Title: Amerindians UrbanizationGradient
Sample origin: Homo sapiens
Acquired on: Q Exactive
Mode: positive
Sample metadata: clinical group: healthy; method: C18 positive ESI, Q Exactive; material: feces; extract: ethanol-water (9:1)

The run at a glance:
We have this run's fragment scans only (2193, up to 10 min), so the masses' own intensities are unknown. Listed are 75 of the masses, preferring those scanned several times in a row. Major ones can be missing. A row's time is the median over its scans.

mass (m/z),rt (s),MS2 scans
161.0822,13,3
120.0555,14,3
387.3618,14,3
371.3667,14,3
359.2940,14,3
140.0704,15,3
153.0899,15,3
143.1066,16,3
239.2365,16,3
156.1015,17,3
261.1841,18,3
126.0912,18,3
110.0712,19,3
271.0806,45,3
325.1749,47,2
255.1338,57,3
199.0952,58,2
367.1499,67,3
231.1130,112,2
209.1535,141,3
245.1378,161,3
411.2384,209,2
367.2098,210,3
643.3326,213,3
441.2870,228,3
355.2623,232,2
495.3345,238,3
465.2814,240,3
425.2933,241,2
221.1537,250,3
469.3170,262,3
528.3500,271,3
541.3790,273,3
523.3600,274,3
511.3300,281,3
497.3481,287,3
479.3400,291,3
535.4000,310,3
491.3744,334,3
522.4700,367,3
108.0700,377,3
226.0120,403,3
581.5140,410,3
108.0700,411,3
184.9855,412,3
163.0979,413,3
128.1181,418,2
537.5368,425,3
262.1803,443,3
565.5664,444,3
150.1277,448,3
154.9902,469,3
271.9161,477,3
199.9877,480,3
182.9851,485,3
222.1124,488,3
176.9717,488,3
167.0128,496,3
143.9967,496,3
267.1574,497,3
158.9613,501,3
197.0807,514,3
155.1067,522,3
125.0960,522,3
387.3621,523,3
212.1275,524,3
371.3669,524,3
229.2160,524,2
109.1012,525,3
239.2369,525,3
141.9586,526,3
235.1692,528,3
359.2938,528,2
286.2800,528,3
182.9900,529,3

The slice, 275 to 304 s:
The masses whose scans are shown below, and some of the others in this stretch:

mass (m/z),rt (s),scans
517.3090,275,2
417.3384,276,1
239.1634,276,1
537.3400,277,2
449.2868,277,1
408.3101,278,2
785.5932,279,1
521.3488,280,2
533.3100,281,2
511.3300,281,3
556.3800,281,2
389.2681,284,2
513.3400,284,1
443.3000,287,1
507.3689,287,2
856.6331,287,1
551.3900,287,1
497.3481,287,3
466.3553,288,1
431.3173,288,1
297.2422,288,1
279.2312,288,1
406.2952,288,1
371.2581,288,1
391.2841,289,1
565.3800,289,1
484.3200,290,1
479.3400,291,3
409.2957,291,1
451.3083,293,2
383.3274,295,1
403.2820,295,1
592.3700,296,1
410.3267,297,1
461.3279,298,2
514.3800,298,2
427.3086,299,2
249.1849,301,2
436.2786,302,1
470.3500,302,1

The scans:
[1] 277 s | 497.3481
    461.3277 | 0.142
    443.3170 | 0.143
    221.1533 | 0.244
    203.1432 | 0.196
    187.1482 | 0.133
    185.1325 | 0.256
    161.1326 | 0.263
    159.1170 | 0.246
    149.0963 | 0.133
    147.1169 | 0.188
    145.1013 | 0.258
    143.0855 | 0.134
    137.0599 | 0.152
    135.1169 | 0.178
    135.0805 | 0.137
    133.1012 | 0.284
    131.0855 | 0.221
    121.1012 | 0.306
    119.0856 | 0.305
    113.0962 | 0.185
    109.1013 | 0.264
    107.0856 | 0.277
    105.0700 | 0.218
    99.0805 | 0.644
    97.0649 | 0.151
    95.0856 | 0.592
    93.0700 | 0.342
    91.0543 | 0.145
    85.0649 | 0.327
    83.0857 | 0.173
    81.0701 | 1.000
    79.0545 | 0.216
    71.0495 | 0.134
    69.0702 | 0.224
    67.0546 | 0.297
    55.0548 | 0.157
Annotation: Losses from the precursor: 2 H2O to 461.3277, 3 H2O to 443.3170. Low-mass fragments fit 161.1326 C12H17+, 159.1170 C12H15+, 147.1169 C11H15+, 145.1013 C11H13+, 143.0855 C11H11+, 131.0855 C10H11+, 119.0856 C9H11+, 109.1013 C8H13+, 107.0856 C8H11+, 105.0700 C8H9+, 95.0856 C7H11+, 93.0700 C7H9+, 91.0543 C7H7+, 83.0857 C6H11+, 81.0701 C6H9+, 79.0545 C6H7+, 69.0702 C5H9+, 67.0546 C5H7+, 55.0548 C4H7+. Candidate ion formulas, none certain: C28H49O7+ 0.49.

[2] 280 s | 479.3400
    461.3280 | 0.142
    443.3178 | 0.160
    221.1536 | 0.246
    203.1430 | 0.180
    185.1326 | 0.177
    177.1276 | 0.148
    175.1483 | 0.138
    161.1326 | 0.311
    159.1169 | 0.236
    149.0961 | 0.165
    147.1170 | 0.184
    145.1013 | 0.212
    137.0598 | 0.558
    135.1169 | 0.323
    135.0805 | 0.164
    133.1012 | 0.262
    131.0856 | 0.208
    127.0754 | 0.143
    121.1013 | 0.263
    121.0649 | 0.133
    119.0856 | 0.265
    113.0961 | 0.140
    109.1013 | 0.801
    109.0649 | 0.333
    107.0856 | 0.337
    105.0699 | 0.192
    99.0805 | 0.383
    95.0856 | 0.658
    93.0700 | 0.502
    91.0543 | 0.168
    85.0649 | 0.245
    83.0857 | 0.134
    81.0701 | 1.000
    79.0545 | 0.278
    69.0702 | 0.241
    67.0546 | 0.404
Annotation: Ion C28H47O6+, likely [M+H]+ of C28H46O6; structure open.
Annotated peaks: m/z 67.0546 C5H7+; m/z 69.0702 C5H9+; m/z 79.0545 C6H7+; m/z 81.0701 C6H9+; m/z 83.0857 C6H11+; m/z 85.0649 C5H9O+; m/z 91.0543 C7H7+; m/z 93.0700 C7H9+; m/z 95.0856 C7H11+; m/z 99.0805 C6H11O+; m/z 105.0699 C8H9+; m/z 107.0856 C8H11+; m/z 109.0649 C7H9O+; m/z 109.1013 C8H13+; m/z 113.0961 C7H13O+; m/z 119.0856 C9H11+; m/z 121.0649 C8H9O+; m/z 127.0754 C7H11O2+; m/z 131.0856 C10H11+; m/z 135.0805 C9H11O+; m/z 137.0598 C8H9O2+; m/z 145.1013 C11H13+; m/z 147.1170 C11H15+; m/z 149.0961 C10H13O+; m/z 159.1169 C12H15+; m/z 161.1326 C12H17+; m/z 175.1483 C13H19+; m/z 177.1276 C12H17O+; m/z 185.1326 C14H17+; m/z 203.1430 C14H19O+; m/z 221.1536 C14H21O2+; m/z 443.3178 C28H43O4+ (loss of 2 H2O); m/z 461.3280 C28H45O5+ (loss of H2O)

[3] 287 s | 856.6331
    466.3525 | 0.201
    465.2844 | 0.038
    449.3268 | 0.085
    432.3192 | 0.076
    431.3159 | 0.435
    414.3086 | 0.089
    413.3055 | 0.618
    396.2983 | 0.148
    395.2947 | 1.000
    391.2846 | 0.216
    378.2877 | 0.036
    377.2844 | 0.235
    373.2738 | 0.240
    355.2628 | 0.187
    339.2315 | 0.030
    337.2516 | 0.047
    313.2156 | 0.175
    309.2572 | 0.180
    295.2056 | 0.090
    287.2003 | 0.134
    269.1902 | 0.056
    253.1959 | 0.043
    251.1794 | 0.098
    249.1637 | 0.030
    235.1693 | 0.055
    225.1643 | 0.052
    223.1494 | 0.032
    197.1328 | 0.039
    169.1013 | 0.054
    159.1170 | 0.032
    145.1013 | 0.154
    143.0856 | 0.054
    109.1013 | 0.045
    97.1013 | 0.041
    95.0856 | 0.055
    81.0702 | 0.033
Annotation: Low-mass fragments fit 169.1013 C13H13+, 145.1013 C11H13+, 143.0856 C11H11+, 95.0856 C7H11+.

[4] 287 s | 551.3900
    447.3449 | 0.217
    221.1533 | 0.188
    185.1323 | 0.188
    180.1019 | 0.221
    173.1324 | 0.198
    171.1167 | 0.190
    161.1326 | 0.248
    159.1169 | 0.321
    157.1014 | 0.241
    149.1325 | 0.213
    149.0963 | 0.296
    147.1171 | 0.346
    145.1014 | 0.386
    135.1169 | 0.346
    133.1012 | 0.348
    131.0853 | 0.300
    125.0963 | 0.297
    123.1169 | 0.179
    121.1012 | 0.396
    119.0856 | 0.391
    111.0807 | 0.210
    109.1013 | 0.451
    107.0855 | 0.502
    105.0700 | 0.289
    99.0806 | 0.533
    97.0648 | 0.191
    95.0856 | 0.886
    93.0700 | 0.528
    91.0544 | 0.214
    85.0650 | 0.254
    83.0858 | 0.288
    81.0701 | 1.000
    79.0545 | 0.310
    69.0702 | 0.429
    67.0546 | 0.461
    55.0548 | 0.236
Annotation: Best ion formula, uncertain: C32H55O7+. Another ion of the same compound would help confirm this.
Annotated peaks: m/z 55.0548 C4H7+; m/z 67.0546 C5H7+; m/z 69.0702 C5H9+; m/z 79.0545 C6H7+; m/z 81.0701 C6H9+; m/z 83.0858 C6H11+; m/z 85.0650 C5H9O+; m/z 91.0544 C7H7+; m/z 93.0700 C7H9+; m/z 95.0856 C7H11+; m/z 97.0648 C6H9O+; m/z 99.0806 C6H11O+; m/z 105.0700 C8H9+; m/z 107.0855 C8H11+; m/z 109.1013 C8H13+; m/z 111.0807 C7H11O+; m/z 119.0856 C9H11+; m/z 123.1169 C9H15+; m/z 125.0963 C8H13O+; m/z 131.0853 C10H11+; m/z 145.1014 C11H13+; m/z 147.1171 C11H15+; m/z 149.0963 C10H13O+; m/z 149.1325 C11H17+; m/z 157.1014 C12H13+; m/z 159.1169 C12H15+; m/z 161.1326 C12H17+; m/z 171.1167 C13H15+; m/z 173.1324 C13H17+; m/z 185.1323 C14H17+; m/z 221.1533 C14H21O2+; m/z 447.3449 C28H47O4+ (loss of C4H8O3)

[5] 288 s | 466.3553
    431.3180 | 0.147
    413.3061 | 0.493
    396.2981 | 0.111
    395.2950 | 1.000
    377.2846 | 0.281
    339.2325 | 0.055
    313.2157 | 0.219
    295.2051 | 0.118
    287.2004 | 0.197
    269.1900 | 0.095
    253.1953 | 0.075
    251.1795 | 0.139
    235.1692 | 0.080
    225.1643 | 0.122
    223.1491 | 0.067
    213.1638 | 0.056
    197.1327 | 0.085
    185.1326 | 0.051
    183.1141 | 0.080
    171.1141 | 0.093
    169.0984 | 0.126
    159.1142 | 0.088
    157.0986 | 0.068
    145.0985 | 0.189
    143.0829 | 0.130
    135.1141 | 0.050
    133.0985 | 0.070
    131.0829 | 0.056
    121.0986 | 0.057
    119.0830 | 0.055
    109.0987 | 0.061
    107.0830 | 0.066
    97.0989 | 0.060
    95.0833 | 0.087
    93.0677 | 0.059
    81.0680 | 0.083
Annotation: Ion C27H48NO5+, likely [M+NH4]+ of C27H44O5; structure open.
Annotated peaks: m/z 185.1326 C14H17+; m/z 197.1327 C15H17+; m/z 213.1638 C16H21+; m/z 223.1491 C17H19+; m/z 225.1643 C17H21+; m/z 235.1692 C15H23O2+; m/z 251.1795 C19H23+; m/z 253.1953 C19H25+; m/z 377.2846 C27H37O+; m/z 395.2950 C27H39O2+; m/z 413.3061 C27H41O3+ (loss of 2 H2O + NH3); m/z 431.3180 C27H43O4+ (loss of H2O + NH3)
Chance of each structure for C27H44O5 [M+NH4]+: 3alpha,12alpha-Dihydroxy-7-oxo-5beta-cholestan-26-oic acid, CC(CCCC(C)C1CCC2C3C(=O)CC4CC(O)CCC4(C)C3CC(O)C12C)C(=O)O (15%); CC1(C)CCC(C(C)(O)C2CCC3(O)C4=CCC5CC(O)C(O)CC5(C)C4CCC23C)O1 (4%); none of these (81%)

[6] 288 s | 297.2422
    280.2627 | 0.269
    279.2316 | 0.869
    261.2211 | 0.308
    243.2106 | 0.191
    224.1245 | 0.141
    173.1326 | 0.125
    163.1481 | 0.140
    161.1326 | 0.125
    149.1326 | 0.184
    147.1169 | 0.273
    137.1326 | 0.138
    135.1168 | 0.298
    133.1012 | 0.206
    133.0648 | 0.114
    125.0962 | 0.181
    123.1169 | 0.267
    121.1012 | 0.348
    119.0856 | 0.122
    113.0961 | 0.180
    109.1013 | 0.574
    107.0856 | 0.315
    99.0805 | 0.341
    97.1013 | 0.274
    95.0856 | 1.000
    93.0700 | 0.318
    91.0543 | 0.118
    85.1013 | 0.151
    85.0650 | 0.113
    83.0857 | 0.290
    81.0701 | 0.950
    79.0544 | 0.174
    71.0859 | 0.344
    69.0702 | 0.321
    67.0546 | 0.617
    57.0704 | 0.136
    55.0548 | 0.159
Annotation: The ion is C18H33O3+.
Annotated peaks: m/z 55.0548 C4H7+; m/z 57.0704 C4H9+; m/z 67.0546 C5H7+; m/z 69.0702 C5H9+; m/z 71.0859 C5H11+; m/z 79.0544 C6H7+; m/z 81.0701 C6H9+; m/z 83.0857 C6H11+; m/z 85.0650 C5H9O+; m/z 85.1013 C6H13+; m/z 91.0543 C7H7+; m/z 93.0700 C7H9+; m/z 95.0856 C7H11+; m/z 97.1013 C7H13+; m/z 99.0805 C6H11O+ (loss of C12H22O2); m/z 107.0856 C8H11+ (loss of C10H22O3); m/z 109.1013 C8H13+ (loss of C10H20O3); m/z 113.0961 C7H13O+ (loss of C11H20O2); m/z 119.0856 C9H11+; m/z 123.1169 C9H15+ (loss of C9H18O3); m/z 125.0962 C8H13O+ (loss of C10H20O2); m/z 133.0648 C9H9O+; m/z 137.1326 C10H17+ (loss of C8H16O3); m/z 147.1169 C11H15+; m/z 149.1326 C11H17+ (loss of C7H16O3); m/z 161.1326 C12H17+; m/z 163.1481 C12H19+ (loss of C6H14O3); m/z 243.2106 C18H27+ (loss of 3 H2O); m/z 261.2211 C18H29O+ (loss of 2 H2O); m/z 279.2316 C18H31O2+ (loss of H2O)

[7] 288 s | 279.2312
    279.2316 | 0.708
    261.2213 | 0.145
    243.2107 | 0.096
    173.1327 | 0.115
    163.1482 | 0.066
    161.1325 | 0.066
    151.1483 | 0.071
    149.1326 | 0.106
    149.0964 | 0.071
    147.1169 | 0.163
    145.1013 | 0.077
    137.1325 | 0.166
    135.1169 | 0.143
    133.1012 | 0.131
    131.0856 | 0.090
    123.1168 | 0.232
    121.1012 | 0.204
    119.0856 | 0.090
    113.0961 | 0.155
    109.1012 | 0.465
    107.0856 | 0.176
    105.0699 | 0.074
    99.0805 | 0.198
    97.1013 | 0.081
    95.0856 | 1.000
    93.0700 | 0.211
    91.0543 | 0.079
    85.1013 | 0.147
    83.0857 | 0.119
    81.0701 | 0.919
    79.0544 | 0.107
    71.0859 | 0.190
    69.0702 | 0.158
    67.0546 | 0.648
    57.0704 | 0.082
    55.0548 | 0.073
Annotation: The ion is C18H31O2+.
Annotated peaks: m/z 55.0548 C4H7+; m/z 57.0704 C4H9+; m/z 67.0546 C5H7+; m/z 69.0702 C5H9+; m/z 71.0859 C5H11+; m/z 79.0544 C6H7+; m/z 81.0701 C6H9+ (loss of C12H22O2); m/z 83.0857 C6H11+ (loss of C12H20O2); m/z 85.1013 C6H13+ (loss of C12H18O2); m/z 91.0543 C7H7+ (loss of C11H24O2); m/z 93.0700 C7H9+ (loss of C11H22O2); m/z 95.0856 C7H11+ (loss of C11H20O2); m/z 97.1013 C7H13+ (loss of C11H18O2); m/z 99.0805 C6H11O+ (loss of C12H20O); m/z 105.0699 C8H9+ (loss of C10H22O2); m/z 107.0856 C8H11+ (loss of C10H20O2); m/z 109.1012 C8H13+ (loss of C10H18O2); m/z 113.0961 C7H13O+ (loss of C11H18O); m/z 119.0856 C9H11+ (loss of C9H20O2); m/z 123.1168 C9H15+ (loss of C9H16O2); m/z 131.0856 C10H11+; m/z 137.1325 C10H17+ (loss of C8H14O2); m/z 145.1013 C11H13+; m/z 147.1169 C11H15+ (loss of C7H16O2); m/z 149.0964 C10H13O+ (loss of C8H18O); m/z 149.1326 C11H17+ (loss of C7H14O2); m/z 151.1483 C11H19+ (loss of C7H12O2); m/z 161.1325 C12H17+ (loss of C6H14O2); m/z 163.1482 C12H19+ (loss of C6H12O2); m/z 243.2107 C18H27+ (loss of 2 H2O); m/z 261.2213 C18H29O+ (loss of H2O); m/z 279.2316 C18H31O2+ (precursor)

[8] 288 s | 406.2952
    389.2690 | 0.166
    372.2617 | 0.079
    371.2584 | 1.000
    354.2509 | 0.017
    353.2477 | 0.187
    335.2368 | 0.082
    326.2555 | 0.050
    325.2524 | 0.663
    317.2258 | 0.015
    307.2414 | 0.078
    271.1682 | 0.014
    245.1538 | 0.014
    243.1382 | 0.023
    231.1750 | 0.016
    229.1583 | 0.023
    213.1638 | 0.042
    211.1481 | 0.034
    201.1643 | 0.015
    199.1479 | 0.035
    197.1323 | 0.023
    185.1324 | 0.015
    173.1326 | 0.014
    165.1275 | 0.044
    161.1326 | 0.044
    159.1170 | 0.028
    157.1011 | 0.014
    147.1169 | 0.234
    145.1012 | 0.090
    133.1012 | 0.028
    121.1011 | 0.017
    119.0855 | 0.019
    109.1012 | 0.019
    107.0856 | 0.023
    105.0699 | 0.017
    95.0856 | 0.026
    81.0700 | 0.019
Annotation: The ion is C24H40NO4+. Class: Steroids and steroid derivatives.
Annotated peaks: m/z 145.1012 C11H13+; m/z 147.1169 C11H15+; m/z 161.1326 C12H17+; m/z 165.1275 C11H17O+; m/z 213.1638 C16H21+ (loss of C8H19NO4); m/z 307.2414 C23H31+; m/z 325.2524 C23H33O+; m/z 335.2368 C24H31O+; m/z 353.2477 C24H33O2+ (loss of 2 H2O + NH3); m/z 371.2584 C24H35O3+ (loss of H2O + NH3); m/z 389.2690 C24H37O4+ (loss of NH3)

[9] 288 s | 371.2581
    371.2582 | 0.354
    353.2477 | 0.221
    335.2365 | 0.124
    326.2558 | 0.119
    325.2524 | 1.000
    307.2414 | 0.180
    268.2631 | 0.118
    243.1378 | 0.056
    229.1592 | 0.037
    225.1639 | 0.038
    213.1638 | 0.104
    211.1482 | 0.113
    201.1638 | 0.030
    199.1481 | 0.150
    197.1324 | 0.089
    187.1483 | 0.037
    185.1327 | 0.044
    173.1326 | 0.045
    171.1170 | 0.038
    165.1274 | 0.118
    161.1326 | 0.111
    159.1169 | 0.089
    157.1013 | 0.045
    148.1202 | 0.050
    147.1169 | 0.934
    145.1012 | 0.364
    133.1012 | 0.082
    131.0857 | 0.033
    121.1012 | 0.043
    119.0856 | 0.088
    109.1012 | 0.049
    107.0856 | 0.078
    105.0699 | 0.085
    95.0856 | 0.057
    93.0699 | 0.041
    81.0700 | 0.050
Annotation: The ion is C24H35O3+. Class: Steroids and steroid derivatives.
Annotated peaks: m/z 81.0700 C6H9+; m/z 93.0699 C7H9+; m/z 95.0856 C7H11+; m/z 105.0699 C8H9+; m/z 107.0856 C8H11+; m/z 109.1012 C8H13+; m/z 119.0856 C9H11+; m/z 145.1012 C11H13+; m/z 147.1169 C11H15+; m/z 157.1013 C12H13+; m/z 159.1169 C12H15+; m/z 161.1326 C12H17+; m/z 165.1274 C11H17O+; m/z 173.1326 C13H17+ (loss of C11H18O3); m/z 185.1327 C14H17+ (loss of C10H18O3); m/z 197.1324 C15H17+ (loss of C9H18O3); m/z 199.1481 C15H19+ (loss of C9H16O3); m/z 211.1482 C16H19+ (loss of C8H16O3); m/z 213.1638 C16H21+ (loss of C8H14O3); m/z 243.1378 C16H19O2+ (loss of C8H16O); m/z 307.2414 C23H31+ (loss of CH2O2 + H2O); m/z 325.2524 C23H33O+ (loss of CH2O2); m/z 335.2365 C24H31O+ (loss of 2 H2O); m/z 353.2477 C24H33O2+ (loss of H2O); m/z 371.2582 C24H35O3+ (precursor)

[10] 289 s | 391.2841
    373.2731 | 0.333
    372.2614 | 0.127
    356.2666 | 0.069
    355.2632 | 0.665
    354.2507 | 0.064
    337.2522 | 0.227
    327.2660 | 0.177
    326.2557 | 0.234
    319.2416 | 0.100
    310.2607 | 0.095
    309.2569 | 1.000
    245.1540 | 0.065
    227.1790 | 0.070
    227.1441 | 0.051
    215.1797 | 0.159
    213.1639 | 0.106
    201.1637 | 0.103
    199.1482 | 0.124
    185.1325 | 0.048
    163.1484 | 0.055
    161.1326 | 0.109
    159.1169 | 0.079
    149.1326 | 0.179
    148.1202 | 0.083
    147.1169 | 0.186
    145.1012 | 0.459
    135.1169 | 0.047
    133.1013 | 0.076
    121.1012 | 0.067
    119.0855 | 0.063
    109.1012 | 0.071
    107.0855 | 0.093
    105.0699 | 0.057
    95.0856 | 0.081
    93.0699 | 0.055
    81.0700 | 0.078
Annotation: 12-Ketolithocholic acid, C24H38O4, [M+H]+, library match (level 2). SMILES CC(CCC(=O)O)C1CCC2C3CCC4CC(O)CCC4(C)C3CC(=O)C12C.
Annotated peaks: m/z 81.0700 C6H9+; m/z 93.0699 C7H9+; m/z 95.0856 C7H11+; m/z 105.0699 C8H9+; m/z 107.0855 C8H11+; m/z 109.1012 C8H13+; m/z 119.0855 C9H11+; m/z 145.1012 C11H13+; m/z 147.1169 C11H15+; m/z 149.1326 C11H17+; m/z 159.1169 C12H15+; m/z 161.1326 C12H17+; m/z 163.1484 C12H19+; m/z 185.1325 C14H17+; m/z 199.1482 C15H19+ (loss of C9H20O4); m/z 201.1637 C15H21+ (loss of C9H18O4); m/z 213.1639 C16H21+ (loss of C8H18O4); m/z 215.1797 C16H23+ (loss of C8H16O4); m/z 227.1790 C17H23+ (loss of C7H16O4); m/z 245.1540 C16H21O2+ (loss of C8H18O2); m/z 309.2569 C23H33+; m/z 319.2416 C24H31+; m/z 337.2522 C24H33O+ (loss of 3 H2O); m/z 355.2632 C24H35O2+ (loss of 2 H2O); m/z 373.2731 C24H37O3+ (loss of H2O)

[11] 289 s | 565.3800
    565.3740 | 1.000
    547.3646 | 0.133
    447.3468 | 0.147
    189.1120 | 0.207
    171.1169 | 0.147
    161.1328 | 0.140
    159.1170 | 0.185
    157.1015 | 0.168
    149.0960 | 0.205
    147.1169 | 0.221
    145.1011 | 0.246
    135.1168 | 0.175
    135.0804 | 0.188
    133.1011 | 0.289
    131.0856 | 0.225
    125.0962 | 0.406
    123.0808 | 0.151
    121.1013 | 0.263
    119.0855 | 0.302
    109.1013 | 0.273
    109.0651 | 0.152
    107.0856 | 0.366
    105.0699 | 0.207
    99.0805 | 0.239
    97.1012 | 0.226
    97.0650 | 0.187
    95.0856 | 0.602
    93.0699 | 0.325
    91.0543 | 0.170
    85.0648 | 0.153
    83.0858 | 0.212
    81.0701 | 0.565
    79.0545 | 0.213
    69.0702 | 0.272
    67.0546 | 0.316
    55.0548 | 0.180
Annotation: Low-mass fragments fit 171.1169 C13H15+, 161.1328 C12H17+, 159.1170 C12H15+, 157.1015 C12H13+, 147.1169 C11H15+, 145.1011 C11H13+, 131.0856 C10H11+, 119.0855 C9H11+, 109.1013 C8H13+, 107.0856 C8H11+, 105.0699 C8H9+, 97.1012 C7H13+, 95.0856 C7H11+, 93.0699 C7H9+, 91.0543 C7H7+, 83.0858 C6H11+, 81.0701 C6H9+, 79.0545 C6H7+, 69.0702 C5H9+, 67.0546 C5H7+, 55.0548 C4H7+.

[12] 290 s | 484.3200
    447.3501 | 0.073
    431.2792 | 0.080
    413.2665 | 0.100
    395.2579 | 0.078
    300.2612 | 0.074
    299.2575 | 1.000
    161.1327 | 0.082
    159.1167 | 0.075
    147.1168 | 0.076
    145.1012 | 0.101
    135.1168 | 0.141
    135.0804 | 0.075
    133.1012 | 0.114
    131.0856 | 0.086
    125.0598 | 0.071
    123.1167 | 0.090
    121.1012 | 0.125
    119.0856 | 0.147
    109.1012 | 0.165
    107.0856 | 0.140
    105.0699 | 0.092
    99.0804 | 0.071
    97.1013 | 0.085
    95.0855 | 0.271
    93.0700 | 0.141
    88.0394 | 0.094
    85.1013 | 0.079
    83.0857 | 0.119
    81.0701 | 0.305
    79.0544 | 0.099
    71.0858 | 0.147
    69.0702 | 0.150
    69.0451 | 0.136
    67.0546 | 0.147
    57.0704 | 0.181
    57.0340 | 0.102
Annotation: Low-mass fragments fit 161.1327 C12H17+, 159.1167 C12H15+, 147.1168 C11H15+, 145.1012 C11H13+, 131.0856 C10H11+, 123.1167 C9H15+, 119.0856 C9H11+, 109.1012 C8H13+, 107.0856 C8H11+, 105.0699 C8H9+, 97.1013 C7H13+, 95.0855 C7H11+, 93.0700 C7H9+, 88.0394 C3H6NO2+, 85.1013 C6H13+, 83.0857 C6H11+, 81.0701 C6H9+, 79.0544 C6H7+, 71.0858 C5H11+, 69.0702 C5H9+, 69.0451 C3H5N2+, 67.0546 C5H7+, 57.0704 C4H9+, 57.0340 C3H5O+.

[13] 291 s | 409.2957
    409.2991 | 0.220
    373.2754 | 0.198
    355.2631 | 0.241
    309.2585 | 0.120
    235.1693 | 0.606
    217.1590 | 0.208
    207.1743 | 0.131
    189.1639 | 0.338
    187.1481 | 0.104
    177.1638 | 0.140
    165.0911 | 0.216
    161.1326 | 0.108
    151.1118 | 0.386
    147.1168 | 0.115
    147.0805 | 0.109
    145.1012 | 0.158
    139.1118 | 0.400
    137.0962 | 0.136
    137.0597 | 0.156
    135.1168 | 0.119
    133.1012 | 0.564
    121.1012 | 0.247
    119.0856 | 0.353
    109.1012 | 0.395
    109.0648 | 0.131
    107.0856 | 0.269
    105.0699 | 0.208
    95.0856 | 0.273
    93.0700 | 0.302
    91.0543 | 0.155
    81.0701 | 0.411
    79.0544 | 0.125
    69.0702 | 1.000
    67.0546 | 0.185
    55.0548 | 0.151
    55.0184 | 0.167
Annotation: Best ion formula, uncertain: C24H41O5+.
Annotated peaks: m/z 55.0184 C3H3O+; m/z 55.0548 C4H7+; m/z 67.0546 C5H7+; m/z 69.0702 C5H9+; m/z 79.0544 C6H7+; m/z 81.0701 C6H9+; m/z 91.0543 C7H7+; m/z 93.0700 C7H9+; m/z 95.0856 C7H11+; m/z 105.0699 C8H9+; m/z 107.0856 C8H11+; m/z 109.0648 C7H9O+; m/z 109.1012 C8H13+; m/z 119.0856 C9H11+; m/z 137.0597 C8H9O2+; m/z 137.0962 C9H13O+; m/z 139.1118 C9H15O+; m/z 145.1012 C11H13+; m/z 147.0805 C10H11O+; m/z 147.1168 C11H15+; m/z 151.1118 C10H15O+; m/z 161.1326 C12H17+; m/z 165.0911 C10H13O2+; m/z 177.1638 C13H21+; m/z 187.1481 C14H19+; m/z 189.1639 C14H21+; m/z 207.1743 C14H23O+; m/z 217.1590 C15H21O+ (loss of C9H20O4); m/z 235.1693 C15H23O2+ (loss of C9H18O3); m/z 309.2585 C23H33+; m/z 355.2631 C24H35O2+ (loss of 3 H2O); m/z 373.2754 C24H37O3+ (loss of 2 H2O); m/z 409.2991 C24H41O5+ (precursor)

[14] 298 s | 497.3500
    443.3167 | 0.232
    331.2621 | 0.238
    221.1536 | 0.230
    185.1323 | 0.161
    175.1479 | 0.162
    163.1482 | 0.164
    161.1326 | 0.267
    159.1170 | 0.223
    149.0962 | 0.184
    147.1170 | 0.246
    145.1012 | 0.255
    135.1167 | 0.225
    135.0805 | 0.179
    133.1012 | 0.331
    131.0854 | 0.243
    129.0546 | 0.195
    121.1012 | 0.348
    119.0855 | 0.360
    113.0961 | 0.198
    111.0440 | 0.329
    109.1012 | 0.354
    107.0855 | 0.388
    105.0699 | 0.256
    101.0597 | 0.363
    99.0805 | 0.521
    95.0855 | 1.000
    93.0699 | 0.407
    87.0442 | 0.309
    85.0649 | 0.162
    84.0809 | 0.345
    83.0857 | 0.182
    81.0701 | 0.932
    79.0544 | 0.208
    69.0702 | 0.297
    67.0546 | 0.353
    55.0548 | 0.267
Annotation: Losses from the precursor: 3 H2O to 443.3167. Low-mass fragments fit 163.1482 C12H19+, 161.1326 C12H17+, 159.1170 C12H15+, 147.1170 C11H15+, 145.1012 C11H13+, 131.0854 C10H11+, 119.0855 C9H11+, 109.1012 C8H13+, 107.0855 C8H11+, 105.0699 C8H9+, 95.0855 C7H11+, 93.0699 C7H9+, 87.0442 C4H7O2+, 84.0809 C5H10N+, 83.0857 C6H11+, 81.0701 C6H9+, 79.0544 C6H7+, 69.0702 C5H9+, 67.0546 C5H7+, 55.0548 C4H7+.

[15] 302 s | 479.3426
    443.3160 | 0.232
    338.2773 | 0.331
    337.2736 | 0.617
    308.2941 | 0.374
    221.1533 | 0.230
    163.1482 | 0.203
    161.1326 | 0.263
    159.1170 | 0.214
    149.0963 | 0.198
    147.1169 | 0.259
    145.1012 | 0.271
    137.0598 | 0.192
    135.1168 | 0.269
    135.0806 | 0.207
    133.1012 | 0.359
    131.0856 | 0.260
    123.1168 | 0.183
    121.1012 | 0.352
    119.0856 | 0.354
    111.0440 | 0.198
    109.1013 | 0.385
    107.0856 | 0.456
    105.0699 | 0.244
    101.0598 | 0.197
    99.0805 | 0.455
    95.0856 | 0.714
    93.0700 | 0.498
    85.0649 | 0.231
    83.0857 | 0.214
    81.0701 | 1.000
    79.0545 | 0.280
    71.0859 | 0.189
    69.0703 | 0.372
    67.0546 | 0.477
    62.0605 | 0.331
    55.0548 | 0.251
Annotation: Low-mass fragments fit 163.1482 C12H19+, 161.1326 C12H17+, 159.1170 C12H15+, 147.1169 C11H15+, 145.1012 C11H13+, 131.0856 C10H11+, 123.1168 C9H15+, 119.0856 C9H11+, 109.1013 C8H13+, 107.0856 C8H11+, 105.0699 C8H9+, 95.0856 C7H11+, 93.0700 C7H9+, 83.0857 C6H11+, 81.0701 C6H9+, 79.0545 C6H7+, 71.0859 C5H11+, 69.0703 C5H9+, 67.0546 C5H7+, 62.0605 C2H8NO+, 55.0548 C4H7+.

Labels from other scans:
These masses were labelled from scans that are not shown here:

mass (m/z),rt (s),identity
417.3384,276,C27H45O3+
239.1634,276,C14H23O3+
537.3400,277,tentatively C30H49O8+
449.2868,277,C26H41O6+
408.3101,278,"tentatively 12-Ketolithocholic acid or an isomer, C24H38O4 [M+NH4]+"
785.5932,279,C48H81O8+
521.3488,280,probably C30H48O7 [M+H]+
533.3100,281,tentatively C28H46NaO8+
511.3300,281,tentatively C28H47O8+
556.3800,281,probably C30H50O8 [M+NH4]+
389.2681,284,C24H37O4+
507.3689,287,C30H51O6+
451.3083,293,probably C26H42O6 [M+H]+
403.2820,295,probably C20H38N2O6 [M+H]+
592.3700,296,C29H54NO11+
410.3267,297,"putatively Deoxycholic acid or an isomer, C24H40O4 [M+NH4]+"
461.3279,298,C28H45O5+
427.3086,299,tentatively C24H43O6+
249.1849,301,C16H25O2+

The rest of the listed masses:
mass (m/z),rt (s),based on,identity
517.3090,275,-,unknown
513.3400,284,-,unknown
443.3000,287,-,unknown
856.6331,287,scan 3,unknown
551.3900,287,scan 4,tentatively C32H55O7+
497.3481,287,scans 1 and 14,unknown
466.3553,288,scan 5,probably C27H44O5 [M+NH4]+
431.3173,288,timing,probably [M+H-H2O]+ of the molecule that gives 466.3553 (C27H44O5)
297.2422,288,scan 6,C18H33O3+
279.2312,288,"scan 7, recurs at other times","C18H31O2+ (perhaps background, or a peak's tail)"
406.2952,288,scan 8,C24H40NO4+
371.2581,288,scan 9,C24H35O3+
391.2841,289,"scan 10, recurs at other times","putatively 12-Ketolithocholic acid, C24H38O4 [M+H]+ (perhaps background, or a peak's tail)"
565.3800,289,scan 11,unknown
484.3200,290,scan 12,unknown
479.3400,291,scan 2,probably C28H46O6 [M+H]+
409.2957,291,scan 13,tentatively C24H41O5+
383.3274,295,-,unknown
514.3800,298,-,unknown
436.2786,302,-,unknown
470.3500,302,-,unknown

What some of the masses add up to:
- At 288 s, 2 masses probably come from one molecule, C27H44O5: 466.3553 [M+NH4]+ and 431.3173 [M+H-H2O]+.